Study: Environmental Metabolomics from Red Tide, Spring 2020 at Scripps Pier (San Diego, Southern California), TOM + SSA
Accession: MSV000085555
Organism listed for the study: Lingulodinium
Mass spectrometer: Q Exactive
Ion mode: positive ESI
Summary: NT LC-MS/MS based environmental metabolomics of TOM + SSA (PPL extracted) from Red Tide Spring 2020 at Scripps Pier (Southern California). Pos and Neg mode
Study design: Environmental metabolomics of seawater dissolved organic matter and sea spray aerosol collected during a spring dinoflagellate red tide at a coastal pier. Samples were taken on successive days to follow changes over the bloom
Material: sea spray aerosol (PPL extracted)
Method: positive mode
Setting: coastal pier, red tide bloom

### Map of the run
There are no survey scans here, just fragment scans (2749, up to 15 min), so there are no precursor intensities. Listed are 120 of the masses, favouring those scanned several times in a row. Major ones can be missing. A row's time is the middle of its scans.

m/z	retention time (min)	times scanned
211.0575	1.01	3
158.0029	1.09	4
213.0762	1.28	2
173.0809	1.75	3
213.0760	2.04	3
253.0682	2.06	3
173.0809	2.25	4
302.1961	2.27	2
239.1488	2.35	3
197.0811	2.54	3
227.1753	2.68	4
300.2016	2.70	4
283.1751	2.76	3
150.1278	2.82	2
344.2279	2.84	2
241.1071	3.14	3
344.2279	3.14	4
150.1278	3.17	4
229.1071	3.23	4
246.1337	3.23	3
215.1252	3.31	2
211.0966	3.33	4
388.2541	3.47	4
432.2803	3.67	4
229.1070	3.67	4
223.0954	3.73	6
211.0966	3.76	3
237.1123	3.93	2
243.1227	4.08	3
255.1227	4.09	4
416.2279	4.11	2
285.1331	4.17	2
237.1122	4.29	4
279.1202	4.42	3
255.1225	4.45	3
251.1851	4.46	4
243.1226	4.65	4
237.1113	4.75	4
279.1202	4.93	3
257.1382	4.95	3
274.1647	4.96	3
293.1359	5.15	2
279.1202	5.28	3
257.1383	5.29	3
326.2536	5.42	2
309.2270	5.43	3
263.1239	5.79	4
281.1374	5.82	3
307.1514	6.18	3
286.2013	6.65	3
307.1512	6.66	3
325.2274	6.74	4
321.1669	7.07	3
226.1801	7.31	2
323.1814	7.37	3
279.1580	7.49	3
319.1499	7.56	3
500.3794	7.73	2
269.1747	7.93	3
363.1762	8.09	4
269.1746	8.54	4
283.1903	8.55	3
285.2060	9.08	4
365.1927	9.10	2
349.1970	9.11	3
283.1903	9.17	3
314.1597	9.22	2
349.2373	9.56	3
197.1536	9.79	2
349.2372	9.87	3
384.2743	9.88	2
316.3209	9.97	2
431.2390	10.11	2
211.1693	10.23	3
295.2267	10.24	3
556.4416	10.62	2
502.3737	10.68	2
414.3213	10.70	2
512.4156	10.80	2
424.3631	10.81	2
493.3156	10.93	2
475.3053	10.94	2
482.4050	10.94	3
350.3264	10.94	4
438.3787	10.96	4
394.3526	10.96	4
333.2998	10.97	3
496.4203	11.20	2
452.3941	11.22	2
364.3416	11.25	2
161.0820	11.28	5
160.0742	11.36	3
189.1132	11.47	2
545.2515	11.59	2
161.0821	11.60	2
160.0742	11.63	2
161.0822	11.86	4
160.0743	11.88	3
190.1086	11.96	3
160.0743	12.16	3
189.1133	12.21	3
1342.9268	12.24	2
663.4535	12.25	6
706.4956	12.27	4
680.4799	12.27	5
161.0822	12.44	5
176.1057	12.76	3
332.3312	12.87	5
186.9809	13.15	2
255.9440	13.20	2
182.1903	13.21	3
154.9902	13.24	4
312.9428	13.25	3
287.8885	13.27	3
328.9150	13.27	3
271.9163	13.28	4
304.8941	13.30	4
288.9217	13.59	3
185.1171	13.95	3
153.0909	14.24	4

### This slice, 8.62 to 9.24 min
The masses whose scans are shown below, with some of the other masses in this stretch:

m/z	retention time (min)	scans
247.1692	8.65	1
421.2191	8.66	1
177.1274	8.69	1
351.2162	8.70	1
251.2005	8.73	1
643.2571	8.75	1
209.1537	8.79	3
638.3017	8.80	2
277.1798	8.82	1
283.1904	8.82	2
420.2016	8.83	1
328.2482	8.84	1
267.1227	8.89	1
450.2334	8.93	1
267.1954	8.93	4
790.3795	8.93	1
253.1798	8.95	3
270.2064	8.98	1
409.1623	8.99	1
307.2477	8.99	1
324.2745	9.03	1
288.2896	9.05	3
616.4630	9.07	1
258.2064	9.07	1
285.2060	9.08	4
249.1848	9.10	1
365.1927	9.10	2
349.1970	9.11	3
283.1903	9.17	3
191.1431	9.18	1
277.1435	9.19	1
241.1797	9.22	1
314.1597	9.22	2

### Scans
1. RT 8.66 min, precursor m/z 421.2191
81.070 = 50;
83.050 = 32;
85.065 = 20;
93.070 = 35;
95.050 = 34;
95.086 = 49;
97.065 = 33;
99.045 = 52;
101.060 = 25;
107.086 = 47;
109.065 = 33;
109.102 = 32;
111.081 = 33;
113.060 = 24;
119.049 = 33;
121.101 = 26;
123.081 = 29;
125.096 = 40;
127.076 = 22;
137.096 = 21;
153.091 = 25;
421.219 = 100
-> Level 4: C21H34O7 | [M+Na]+.
Peak assignments:
m/z 81.070 C6H9+
m/z 83.050 C5H7O+
m/z 85.065 C5H9O+
m/z 93.070 C7H9+
m/z 95.050 C6H7O+
m/z 95.086 C7H11+
m/z 97.065 C6H9O+
m/z 99.045 C5H7O2+
m/z 101.060 C5H9O2+
m/z 107.086 C8H11+
m/z 109.065 C7H9O+
m/z 109.102 C8H13+
m/z 111.081 C7H11O+
m/z 113.060 C6H9O2+
m/z 119.049 C8H7O+
m/z 125.096 C8H13O+
m/z 127.076 C7H11O2+
m/z 153.091 C9H13O2+
m/z 421.219 C21H34NaO7+ (precursor)

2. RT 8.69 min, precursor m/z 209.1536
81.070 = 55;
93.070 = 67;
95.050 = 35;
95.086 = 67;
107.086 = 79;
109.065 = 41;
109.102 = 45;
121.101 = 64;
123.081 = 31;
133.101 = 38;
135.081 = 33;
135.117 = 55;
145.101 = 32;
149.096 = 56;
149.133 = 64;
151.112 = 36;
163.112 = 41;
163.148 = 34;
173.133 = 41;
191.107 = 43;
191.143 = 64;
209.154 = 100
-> Composition C13H21O2+; not identified further.
Peak assignments:
m/z 81.070 C6H9+
m/z 93.070 C7H9+
m/z 95.050 C6H7O+
m/z 95.086 C7H11+
m/z 107.086 C8H11+
m/z 109.065 C7H9O+
m/z 109.102 C8H13+
m/z 145.101 C11H13+
m/z 149.133 C11H17+
m/z 151.112 C10H15O+
m/z 163.112 C11H15O+
m/z 163.148 C12H19+
m/z 173.133 C13H17+
m/z 191.143 C13H19O+
m/z 209.154 C13H21O2+ (precursor)

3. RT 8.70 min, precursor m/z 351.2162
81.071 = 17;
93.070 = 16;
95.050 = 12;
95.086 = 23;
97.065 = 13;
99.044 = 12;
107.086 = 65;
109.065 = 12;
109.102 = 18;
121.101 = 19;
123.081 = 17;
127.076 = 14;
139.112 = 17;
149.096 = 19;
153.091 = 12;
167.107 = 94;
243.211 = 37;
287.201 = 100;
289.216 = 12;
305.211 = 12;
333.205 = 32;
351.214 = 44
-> Likely formula C20H30O5 ([M+H]+, ion C20H31O5+).
Peak assignments:
m/z 81.071 C6H9+
m/z 93.070 C7H9+
m/z 95.050 C6H7O+
m/z 95.086 C7H11+
m/z 97.065 C6H9O+
m/z 99.044 C5H7O2+
m/z 107.086 C8H11+
m/z 109.065 C7H9O+
m/z 109.102 C8H13+
m/z 127.076 C7H11O2+
m/z 139.112 C9H15O+
m/z 153.091 C9H13O2+
m/z 167.107 C10H15O2+
m/z 243.211 C18H27+
m/z 287.201 C19H27O2+
m/z 305.211 C19H29O3+
m/z 351.214 C20H31O5+ (precursor)

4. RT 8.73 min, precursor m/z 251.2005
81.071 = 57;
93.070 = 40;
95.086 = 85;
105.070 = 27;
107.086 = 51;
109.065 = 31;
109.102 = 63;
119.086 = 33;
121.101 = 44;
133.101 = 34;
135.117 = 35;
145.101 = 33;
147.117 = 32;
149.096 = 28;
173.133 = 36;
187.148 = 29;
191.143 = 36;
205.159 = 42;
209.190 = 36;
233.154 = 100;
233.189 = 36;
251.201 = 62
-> Composition C16H27O2+; not identified further.
Peak assignments:
m/z 81.071 C6H9+
m/z 93.070 C7H9+
m/z 95.086 C7H11+
m/z 105.070 C8H9+
m/z 107.086 C8H11+
m/z 109.065 C7H9O+
m/z 109.102 C8H13+
m/z 119.086 C9H11+
m/z 173.133 C13H17+
m/z 187.148 C14H19+
m/z 191.143 C13H19O+
m/z 205.159 C14H21O+
m/z 209.190 C14H25O+
m/z 251.201 C16H27O2+ (precursor)

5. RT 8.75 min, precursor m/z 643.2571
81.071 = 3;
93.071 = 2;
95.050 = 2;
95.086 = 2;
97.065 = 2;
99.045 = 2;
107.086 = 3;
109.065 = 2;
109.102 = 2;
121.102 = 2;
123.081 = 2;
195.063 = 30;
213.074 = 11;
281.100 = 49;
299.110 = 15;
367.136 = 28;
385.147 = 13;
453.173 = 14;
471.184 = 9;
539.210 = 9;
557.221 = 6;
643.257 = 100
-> [M+Na]+ of C28H44O15, probably CC(O)CC(=O)OC(C)CC(=O)OC(C)CC(=O)OC(C)CC(=O)OC(C)CC(=O)OC(C)CC(=O)OC(C)CC(=O)O. Class: Carboxylic acids and derivatives.
Peak assignments:
m/z 81.071 C6H9+
m/z 95.086 C7H11+
m/z 107.086 C8H11+
m/z 109.065 C7H9O+
m/z 109.102 C8H13+
m/z 195.063 C8H12NaO4+
m/z 213.074 C8H14NaO5+
m/z 281.100 C12H18NaO6+
m/z 299.110 C12H20NaO7+
m/z 367.136 C16H24NaO8+
m/z 385.147 C16H26NaO9+
m/z 471.184 C20H32NaO11+
m/z 539.210 C24H36NaO12+
m/z 557.221 C24H38NaO13+
m/z 643.257 C28H44NaO15+ (precursor)
Structure candidates for C28H44O15 [M+Na]+, most likely first:
CC(O)CC(=O)OC(C)CC(=O)OC(C)CC(=O)OC(C)CC(=O)OC(C)CC(=O)OC(C)CC(=O)OC(C)CC(=O)O (0.78)
none of these (0.22)

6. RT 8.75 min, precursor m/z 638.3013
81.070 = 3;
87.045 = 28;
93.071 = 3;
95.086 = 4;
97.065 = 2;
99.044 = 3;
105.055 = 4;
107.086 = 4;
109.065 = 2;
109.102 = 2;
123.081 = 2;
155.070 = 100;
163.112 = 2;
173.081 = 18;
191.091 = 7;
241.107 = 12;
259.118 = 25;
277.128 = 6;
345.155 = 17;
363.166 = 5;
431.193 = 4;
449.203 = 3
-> Elutes with scan 5, and the two masses fit one molecule, C28H44O15, as [M+Na]+ there and [M+NH4]+ here. [M+NH4]+ of C28H44O15, probably CC(O)CC(=O)OC(C)CC(=O)OC(C)CC(=O)OC(C)CC(=O)OC(C)CC(=O)OC(C)CC(=O)OC(C)CC(=O)O. Class: Carboxylic acids and derivatives.
Peak assignments:
m/z 87.045 C4H7O2+
m/z 107.086 C8H11+
m/z 155.070 C8H11O3+
m/z 173.081 C8H13O4+
m/z 191.091 C8H15O5+
m/z 241.107 C12H17O5+
m/z 259.118 C12H19O6+
m/z 277.128 C12H21O7+
m/z 345.155 C16H25O8+
m/z 363.166 C16H27O9+
m/z 431.193 C20H31O10+
Structure candidates for C28H44O15 [M+NH4]+, most likely first:
CC(O)CC(=O)OC(C)CC(=O)OC(C)CC(=O)OC(C)CC(=O)OC(C)CC(=O)OC(C)CC(=O)OC(C)CC(=O)O (0.74)
none of these (0.26)

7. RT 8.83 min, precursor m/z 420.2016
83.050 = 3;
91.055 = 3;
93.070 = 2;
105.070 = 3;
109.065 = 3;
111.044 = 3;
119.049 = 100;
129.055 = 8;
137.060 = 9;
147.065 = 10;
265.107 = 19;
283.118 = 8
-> Composition C22H30NO7+; not identified further.
Peak assignments:
m/z 119.049 C8H7O+
m/z 129.055 C6H9O3+
m/z 137.060 C8H9O2+
m/z 147.065 C6H11O4+
m/z 265.107 C14H17O5+
m/z 283.118 C14H19O6+

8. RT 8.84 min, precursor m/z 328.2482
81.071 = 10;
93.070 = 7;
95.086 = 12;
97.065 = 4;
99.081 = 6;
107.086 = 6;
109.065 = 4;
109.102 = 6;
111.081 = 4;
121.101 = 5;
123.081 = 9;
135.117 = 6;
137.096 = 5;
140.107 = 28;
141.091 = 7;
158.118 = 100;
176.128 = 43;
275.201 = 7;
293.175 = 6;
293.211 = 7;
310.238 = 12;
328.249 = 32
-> Composition C18H34NO4+; not identified further.
Peak assignments:
m/z 81.071 C6H9+
m/z 93.070 C7H9+
m/z 95.086 C7H11+
m/z 99.081 C6H11O+
m/z 107.086 C8H11+
m/z 109.065 C7H9O+
m/z 109.102 C8H13+
m/z 140.107 C8H14NO+
m/z 141.091 C8H13O2+
m/z 158.118 C8H16NO2+
m/z 176.128 C8H18NO3+
m/z 275.201 C18H27O2+
m/z 293.211 C18H29O3+
m/z 310.238 C18H32NO3+
m/z 328.249 C18H34NO4+ (precursor)

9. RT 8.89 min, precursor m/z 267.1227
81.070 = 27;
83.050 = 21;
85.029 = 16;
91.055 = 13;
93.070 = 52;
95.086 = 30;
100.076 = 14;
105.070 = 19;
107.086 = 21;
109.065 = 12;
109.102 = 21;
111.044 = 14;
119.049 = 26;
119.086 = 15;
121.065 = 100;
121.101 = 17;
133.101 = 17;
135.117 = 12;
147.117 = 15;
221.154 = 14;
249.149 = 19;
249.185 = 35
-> Composition C14H19O5+; not identified further.
Peak assignments:
m/z 81.070 C6H9+
m/z 83.050 C5H7O+
m/z 85.029 C4H5O2+
m/z 91.055 C7H7+
m/z 93.070 C7H9+
m/z 95.086 C7H11+
m/z 105.070 C8H9+
m/z 107.086 C8H11+
m/z 109.065 C7H9O+
m/z 109.102 C8H13+
m/z 111.044 C6H7O2+
m/z 119.049 C8H7O+
m/z 119.086 C9H11+
m/z 121.065 C8H9O+

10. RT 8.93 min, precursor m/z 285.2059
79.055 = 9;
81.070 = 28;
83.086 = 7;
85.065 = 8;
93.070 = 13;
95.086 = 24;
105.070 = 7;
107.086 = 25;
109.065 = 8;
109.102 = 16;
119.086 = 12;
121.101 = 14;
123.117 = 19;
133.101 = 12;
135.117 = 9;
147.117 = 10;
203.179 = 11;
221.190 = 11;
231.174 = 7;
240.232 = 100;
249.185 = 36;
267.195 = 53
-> Composition C16H29O4+; not identified further.
Peak assignments:
m/z 79.055 C6H7+
m/z 81.070 C6H9+
m/z 83.086 C6H11+
m/z 85.065 C5H9O+
m/z 93.070 C7H9+
m/z 95.086 C7H11+
m/z 105.070 C8H9+
m/z 107.086 C8H11+
m/z 109.065 C7H9O+
m/z 109.102 C8H13+
m/z 119.086 C9H11+
m/z 123.117 C9H15+
m/z 203.179 C15H23+
m/z 221.190 C15H25O+
m/z 231.174 C16H23O+
m/z 249.185 C16H25O2+
m/z 267.195 C16H27O3+

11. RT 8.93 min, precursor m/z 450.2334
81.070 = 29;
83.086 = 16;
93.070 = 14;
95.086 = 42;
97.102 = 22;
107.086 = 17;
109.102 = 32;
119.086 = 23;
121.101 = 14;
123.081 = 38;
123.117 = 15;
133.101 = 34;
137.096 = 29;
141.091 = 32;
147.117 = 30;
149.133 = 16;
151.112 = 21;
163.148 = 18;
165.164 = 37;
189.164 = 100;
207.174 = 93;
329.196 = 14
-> Ion formula probably C20H36NO10+.
Peak assignments:
m/z 81.070 C6H9+
m/z 83.086 C6H11+
m/z 93.070 C7H9+
m/z 95.086 C7H11+
m/z 97.102 C7H13+
m/z 107.086 C8H11+
m/z 109.102 C8H13+
m/z 119.086 C9H11+
m/z 123.117 C9H15+
m/z 141.091 C8H13O2+
m/z 149.133 C11H17+
m/z 151.112 C10H15O+
m/z 163.148 C12H19+
m/z 165.164 C12H21+
m/z 189.164 C14H21+
m/z 207.174 C14H23O+
m/z 329.196 C17H29O6+

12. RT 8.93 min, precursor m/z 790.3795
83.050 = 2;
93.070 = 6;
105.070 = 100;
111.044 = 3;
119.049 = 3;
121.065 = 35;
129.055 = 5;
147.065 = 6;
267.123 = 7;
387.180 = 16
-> Likely formula C22H26O6 ([2M+NH4]+, ion C44H56NO12+). This ion alone may not settle the call.
Peak assignments:
m/z 93.070 C7H9+
m/z 105.070 C8H9+
m/z 121.065 C8H9O+
m/z 129.055 C6H9O3+
m/z 147.065 C6H11O4+
m/z 267.123 C14H19O5+
m/z 387.180 C22H27O6+

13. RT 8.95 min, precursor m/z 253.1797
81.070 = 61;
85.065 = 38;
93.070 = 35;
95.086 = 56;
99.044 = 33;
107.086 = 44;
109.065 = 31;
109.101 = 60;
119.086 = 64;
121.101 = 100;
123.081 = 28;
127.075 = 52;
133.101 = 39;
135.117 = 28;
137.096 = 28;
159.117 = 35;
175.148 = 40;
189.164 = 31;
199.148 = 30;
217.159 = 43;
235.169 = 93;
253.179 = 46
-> Composition C15H25O3+; not identified further.
Peak assignments:
m/z 81.070 C6H9+
m/z 85.065 C5H9O+
m/z 93.070 C7H9+
m/z 95.086 C7H11+
m/z 99.044 C5H7O2+
m/z 107.086 C8H11+
m/z 109.065 C7H9O+
m/z 109.101 C8H13+
m/z 119.086 C9H11+
m/z 127.075 C7H11O2+
m/z 159.117 C12H15+
m/z 175.148 C13H19+
m/z 189.164 C14H21+
m/z 199.148 C15H19+
m/z 217.159 C15H21O+
m/z 235.169 C15H23O2+
m/z 253.179 C15H25O3+ (precursor)

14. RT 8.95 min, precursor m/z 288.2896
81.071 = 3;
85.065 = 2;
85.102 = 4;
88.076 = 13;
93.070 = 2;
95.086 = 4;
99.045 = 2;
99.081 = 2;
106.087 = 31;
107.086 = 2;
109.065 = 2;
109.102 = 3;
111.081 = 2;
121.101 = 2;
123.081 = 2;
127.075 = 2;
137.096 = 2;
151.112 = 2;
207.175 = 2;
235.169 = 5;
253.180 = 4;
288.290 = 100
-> Composition C17H38NO2+; not identified further.
Peak assignments:
m/z 81.071 C6H9+
m/z 85.065 C5H9O+
m/z 85.102 C6H13+
m/z 93.070 C7H9+
m/z 95.086 C7H11+
m/z 99.081 C6H11O+
m/z 107.086 C8H11+
m/z 109.102 C8H13+
m/z 111.081 C7H11O+
m/z 288.290 C17H38NO2+ (precursor)

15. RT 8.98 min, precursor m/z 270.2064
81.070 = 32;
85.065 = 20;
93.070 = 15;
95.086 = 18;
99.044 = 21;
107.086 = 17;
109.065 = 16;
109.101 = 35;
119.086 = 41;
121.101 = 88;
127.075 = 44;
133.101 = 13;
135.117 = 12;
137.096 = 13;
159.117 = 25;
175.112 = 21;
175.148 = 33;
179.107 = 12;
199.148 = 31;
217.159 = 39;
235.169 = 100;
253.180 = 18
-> Likely formula C15H24O3 ([M+NH4]+, ion C15H28NO3+).
Peak assignments:
m/z 81.070 C6H9+
m/z 85.065 C5H9O+
m/z 93.070 C7H9+
m/z 95.086 C7H11+
m/z 99.044 C5H7O2+
m/z 107.086 C8H11+
m/z 109.065 C7H9O+
m/z 109.101 C8H13+
m/z 119.086 C9H11+
m/z 127.075 C7H11O2+
m/z 159.117 C12H15+
m/z 175.112 C12H15O+
m/z 175.148 C13H19+
m/z 199.148 C15H19+
m/z 217.159 C15H21O+
m/z 235.169 C15H23O2+
m/z 253.180 C15H25O3+

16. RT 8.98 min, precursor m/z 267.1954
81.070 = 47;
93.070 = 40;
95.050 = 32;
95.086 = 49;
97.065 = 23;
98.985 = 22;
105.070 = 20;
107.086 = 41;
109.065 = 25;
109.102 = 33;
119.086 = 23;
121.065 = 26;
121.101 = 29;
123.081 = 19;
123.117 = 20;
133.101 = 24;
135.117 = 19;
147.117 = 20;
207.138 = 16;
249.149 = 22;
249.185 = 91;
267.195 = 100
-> Composition C16H27O3+; not identified further.
Peak assignments:
m/z 81.070 C6H9+
m/z 93.070 C7H9+
m/z 95.050 C6H7O+
m/z 95.086 C7H11+
m/z 97.065 C6H9O+
m/z 105.070 C8H9+
m/z 107.086 C8H11+
m/z 109.065 C7H9O+
m/z 109.102 C8H13+
m/z 119.086 C9H11+
m/z 121.065 C8H9O+
m/z 123.117 C9H15+
m/z 207.138 C13H19O2+
m/z 249.185 C16H25O2+
m/z 267.195 C16H27O3+ (precursor)

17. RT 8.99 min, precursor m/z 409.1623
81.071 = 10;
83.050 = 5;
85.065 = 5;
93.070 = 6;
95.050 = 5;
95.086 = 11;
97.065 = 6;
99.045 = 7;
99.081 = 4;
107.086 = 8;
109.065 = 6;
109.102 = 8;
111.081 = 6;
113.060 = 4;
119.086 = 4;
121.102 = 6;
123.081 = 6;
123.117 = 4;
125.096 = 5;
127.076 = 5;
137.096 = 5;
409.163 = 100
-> Likely formula C22H26O6 ([M+Na]+, ion C22H26NaO6+). This ion alone may not settle the call.
Peak assignments:
m/z 81.071 C6H9+
m/z 83.050 C5H7O+
m/z 85.065 C5H9O+
m/z 93.070 C7H9+
m/z 95.050 C6H7O+
m/z 95.086 C7H11+
m/z 97.065 C6H9O+
m/z 99.045 C5H7O2+
m/z 99.081 C6H11O+
m/z 107.086 C8H11+
m/z 109.065 C7H9O+
m/z 109.102 C8H13+
m/z 111.081 C7H11O+
m/z 113.060 C6H9O2+
m/z 119.086 C9H11+
m/z 123.117 C9H15+
m/z 125.096 C8H13O+
m/z 127.076 C7H11O2+
m/z 409.163 C22H26NaO6+ (precursor)

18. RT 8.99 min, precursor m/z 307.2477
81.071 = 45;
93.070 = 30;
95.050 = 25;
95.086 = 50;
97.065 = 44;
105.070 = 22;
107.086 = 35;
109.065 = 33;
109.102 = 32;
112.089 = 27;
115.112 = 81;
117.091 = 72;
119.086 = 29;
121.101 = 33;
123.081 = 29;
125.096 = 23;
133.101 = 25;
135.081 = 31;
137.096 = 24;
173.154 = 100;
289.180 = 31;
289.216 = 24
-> Likely formula C16H34O5 ([M+H]+, ion C16H35O5+).
Peak assignments:
m/z 81.071 C6H9+
m/z 93.070 C7H9+
m/z 95.050 C6H7O+
m/z 95.086 C7H11+
m/z 97.065 C6H9O+
m/z 105.070 C8H9+
m/z 107.086 C8H11+
m/z 109.065 C7H9O+
m/z 109.102 C8H13+
m/z 115.112 C7H15O+
m/z 117.091 C6H13O2+
m/z 119.086 C9H11+
m/z 125.096 C8H13O+
m/z 173.154 C10H21O2+
Structure candidates for C16H34O5 [M+H]+, most likely first:
CCCCOCC(C)OCC(C)OCC(C)OCC(C)O (0.23)
2-[2-[2-(2-butoxypropoxy)propoxy]propoxy]propan-1-ol, CCCCOC(C)COC(C)COC(C)COC(C)CO (0.07)
none of these (0.70)

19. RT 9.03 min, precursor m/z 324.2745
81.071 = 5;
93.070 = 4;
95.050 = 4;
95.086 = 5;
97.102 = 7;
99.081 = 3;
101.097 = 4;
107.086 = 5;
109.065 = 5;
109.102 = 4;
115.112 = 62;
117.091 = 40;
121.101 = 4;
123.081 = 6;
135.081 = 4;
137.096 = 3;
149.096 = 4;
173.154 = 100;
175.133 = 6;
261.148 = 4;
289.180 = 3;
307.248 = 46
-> Elutes with scan 18, and the two masses fit one molecule, C16H34O5, as [M+H]+ there and [M+NH4]+ here. The ion is then C16H38NO5+.
Peak assignments:
m/z 81.071 C6H9+
m/z 93.070 C7H9+
m/z 95.050 C6H7O+
m/z 95.086 C7H11+
m/z 97.102 C7H13+
m/z 107.086 C8H11+
m/z 109.065 C7H9O+
m/z 109.102 C8H13+
m/z 115.112 C7H15O+
m/z 117.091 C6H13O2+
m/z 173.154 C10H21O2+
m/z 175.133 C9H19O3+
m/z 307.248 C16H35O5+
Structure candidates for C16H34O5 [M+NH4]+, most likely first:
CCCCOCC(C)OCC(C)OCC(C)OCC(C)O (0.45)
3-[3-[3-(3-butoxypropoxy)propoxy]propoxy]propan-1-ol, CCCCOCCCOCCCOCCCOCCCO (0.16)
2-[2-[2-(2-butoxypropoxy)propoxy]propoxy]propan-1-ol, CCCCOC(C)COC(C)COC(C)COC(C)CO (0.04)
none of these (0.35)

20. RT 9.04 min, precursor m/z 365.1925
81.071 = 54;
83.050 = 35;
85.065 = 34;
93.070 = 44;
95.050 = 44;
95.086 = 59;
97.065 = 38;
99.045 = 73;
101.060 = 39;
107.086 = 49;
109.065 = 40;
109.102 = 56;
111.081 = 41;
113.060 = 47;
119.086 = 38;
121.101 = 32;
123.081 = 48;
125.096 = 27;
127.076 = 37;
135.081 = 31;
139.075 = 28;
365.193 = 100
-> Low-mass fragments fit 127.076 C7H11O2+, 125.096 C8H13O+, 119.086 C9H11+, 113.060 C6H9O2+, 111.081 C7H11O+, 109.102 C8H13+, 109.065 C7H9O+, 107.086 C8H11+, 101.060 C5H9O2+, 99.045 C5H7O2+, 97.065 C6H9O+, 95.086 C7H11+, 95.050 C6H7O+, 93.070 C7H9+, 85.065 C5H9O+, 83.050 C5H7O+. Ranked ion formulas (unconfirmed): C16H33N2O3S2+ 0.11. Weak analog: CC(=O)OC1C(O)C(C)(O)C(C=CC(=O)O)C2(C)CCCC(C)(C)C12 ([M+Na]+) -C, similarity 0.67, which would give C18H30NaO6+.

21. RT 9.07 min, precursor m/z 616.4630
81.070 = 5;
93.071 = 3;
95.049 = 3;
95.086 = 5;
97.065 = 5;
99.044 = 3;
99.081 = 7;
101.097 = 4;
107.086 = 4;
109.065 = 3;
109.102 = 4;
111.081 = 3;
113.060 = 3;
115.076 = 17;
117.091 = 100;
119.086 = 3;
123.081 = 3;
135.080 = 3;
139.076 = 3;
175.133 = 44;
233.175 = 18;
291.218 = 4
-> Tentatively PPG (10), CC(O)COC(C)COC(C)COC(C)COC(C)COC(C)COC(C)COC(C)COC(C)COC(C)CO (C30H62O11, [M+NH4]+).
Peak assignments:
m/z 81.070 C6H9+
m/z 95.086 C7H11+
m/z 97.065 C6H9O+
m/z 99.081 C6H11O+
m/z 107.086 C8H11+
m/z 115.076 C6H11O2+
m/z 117.091 C6H13O2+
m/z 175.133 C9H19O3+
m/z 233.175 C12H25O4+
Structure candidates for C30H62O11 [M+NH4]+, most likely first:
PPG (10), CC(O)COC(C)COC(C)COC(C)COC(C)COC(C)COC(C)COC(C)COC(C)COC(C)CO (0.67)
CC(O)COC(C)COC(C)COC(C)COC(C)COCC(C)OCC(C)OCC(C)OCC(C)OCC(C)O (0.07)
none of these (0.26)

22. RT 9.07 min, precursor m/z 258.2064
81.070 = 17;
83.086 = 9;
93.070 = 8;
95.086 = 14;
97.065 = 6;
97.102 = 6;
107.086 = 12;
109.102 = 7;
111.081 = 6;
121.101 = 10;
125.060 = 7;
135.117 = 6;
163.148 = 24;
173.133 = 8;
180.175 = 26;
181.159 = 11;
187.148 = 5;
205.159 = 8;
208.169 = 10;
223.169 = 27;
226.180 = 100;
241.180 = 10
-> Composition C14H28NO3+; not identified further.
Peak assignments:
m/z 81.070 C6H9+
m/z 83.086 C6H11+
m/z 93.070 C7H9+
m/z 95.086 C7H11+
m/z 97.065 C6H9O+
m/z 97.102 C7H13+
m/z 107.086 C8H11+
m/z 109.102 C8H13+
m/z 111.081 C7H11O+
m/z 125.060 C7H9O2+
m/z 163.148 C12H19+
m/z 173.133 C13H17+
m/z 180.175 C12H22N+
m/z 181.159 C12H21O+
m/z 187.148 C14H19+
m/z 205.159 C14H21O+
m/z 208.169 C13H22NO+
m/z 223.169 C14H23O2+
m/z 226.180 C13H24NO2+
m/z 241.180 C14H25O3+

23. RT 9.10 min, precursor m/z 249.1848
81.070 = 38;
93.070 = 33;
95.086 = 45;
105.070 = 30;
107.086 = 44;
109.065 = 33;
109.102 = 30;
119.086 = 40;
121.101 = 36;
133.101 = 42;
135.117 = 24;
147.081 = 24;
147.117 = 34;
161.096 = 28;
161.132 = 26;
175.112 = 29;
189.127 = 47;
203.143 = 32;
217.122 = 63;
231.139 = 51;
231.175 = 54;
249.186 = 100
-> Composition C16H25O2+; not identified further.
Peak assignments:
m/z 81.070 C6H9+
m/z 93.070 C7H9+
m/z 95.086 C7H11+
m/z 105.070 C8H9+
m/z 107.086 C8H11+
m/z 109.065 C7H9O+
m/z 109.102 C8H13+
m/z 119.086 C9H11+
m/z 147.081 C10H11O+
m/z 161.096 C11H13O+
m/z 161.132 C12H17+
m/z 175.112 C12H15O+
m/z 189.127 C13H17O+
m/z 203.143 C14H19O+
m/z 231.175 C16H23O+
m/z 249.186 C16H25O2+ (precursor)

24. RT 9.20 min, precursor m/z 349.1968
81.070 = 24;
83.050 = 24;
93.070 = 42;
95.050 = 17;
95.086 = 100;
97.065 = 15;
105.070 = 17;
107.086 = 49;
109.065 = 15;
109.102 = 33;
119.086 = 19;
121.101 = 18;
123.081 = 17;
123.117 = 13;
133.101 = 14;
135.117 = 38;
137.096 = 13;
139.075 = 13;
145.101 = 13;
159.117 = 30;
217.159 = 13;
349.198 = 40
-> Low-mass fragments fit 159.117 C12H15+, 145.101 C11H13+, 123.117 C9H15+, 119.086 C9H11+, 109.102 C8H13+, 109.065 C7H9O+, 107.086 C8H11+, 105.070 C8H9+, 97.065 C6H9O+, 95.086 C7H11+, 95.050 C6H7O+, 93.070 C7H9+, 83.050 C5H7O+, 81.070 C6H9+.

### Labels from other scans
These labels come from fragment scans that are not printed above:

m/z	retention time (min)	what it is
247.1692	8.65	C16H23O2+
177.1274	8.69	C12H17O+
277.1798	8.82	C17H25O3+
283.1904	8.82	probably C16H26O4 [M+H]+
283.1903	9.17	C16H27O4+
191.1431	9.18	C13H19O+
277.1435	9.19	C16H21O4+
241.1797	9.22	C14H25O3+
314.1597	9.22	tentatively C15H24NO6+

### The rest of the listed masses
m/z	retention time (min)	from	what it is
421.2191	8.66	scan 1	probably C21H34O7 [M+Na]+
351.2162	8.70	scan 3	probably C20H30O5 [M+H]+
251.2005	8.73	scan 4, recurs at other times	C16H27O2+ (perhaps background, or a peak's tail)
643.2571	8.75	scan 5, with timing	probably [M+Na]+ of the molecule that gives 638.3017 (C28H44O15), usually a lab contaminant
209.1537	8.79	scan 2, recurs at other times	C13H21O2+ (perhaps background, or a peak's tail)
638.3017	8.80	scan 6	likely CC(O)CC(=O)OC(C)CC(=O)OC(C)CC(=O)OC(C)CC(=O)OC(C)CC(=O)OC(C)CC(=O)OC(C)CC(=O)O, C28H44O15 [M+NH4]+, usually a lab contaminant
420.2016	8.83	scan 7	C22H30NO7+
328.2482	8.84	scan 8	C18H34NO4+
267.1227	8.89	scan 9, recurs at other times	C14H19O5+ (perhaps background, or a peak's tail)
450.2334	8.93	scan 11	tentatively C20H36NO10+
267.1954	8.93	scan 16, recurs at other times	C16H27O3+ (perhaps background, or a peak's tail)
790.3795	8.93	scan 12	probably C22H26O6 [2M+NH4]+
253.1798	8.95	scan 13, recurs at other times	C15H25O3+ (perhaps background, or a peak's tail)
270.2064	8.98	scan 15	probably C15H24O3 [M+NH4]+
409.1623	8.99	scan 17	probably C22H26O6 [M+Na]+
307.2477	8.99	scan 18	probably C16H34O5 [M+H]+
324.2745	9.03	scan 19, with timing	probably [M+NH4]+ of the molecule that gives 307.2477 (C16H34O5)
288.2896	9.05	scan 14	C17H38NO2+
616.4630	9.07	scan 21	tentatively PPG (10), C30H62O11 [M+NH4]+, usually a lab contaminant
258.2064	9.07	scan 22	C14H28NO3+
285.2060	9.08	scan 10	C16H29O4+
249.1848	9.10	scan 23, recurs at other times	C16H25O2+ (perhaps background, or a peak's tail)
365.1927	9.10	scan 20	unassigned
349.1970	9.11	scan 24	unassigned

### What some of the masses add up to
- At 8.80 min, 2 masses probably come from one molecule, likely CC(O)CC(=O)OC(C)CC(=O)OC(C)CC(=O)OC(C)CC(=O)OC(C)CC(=O)OC(C)CC(=O)OC(C)CC(=O)O (C28H44O15), usually a lab contaminant: 638.3017 [M+NH4]+ and 643.2571 [M+Na]+.
- At 8.99 min, 2 masses probably come from one molecule, C16H34O5: 307.2477 [M+H]+ and 324.2745 [M+NH4]+.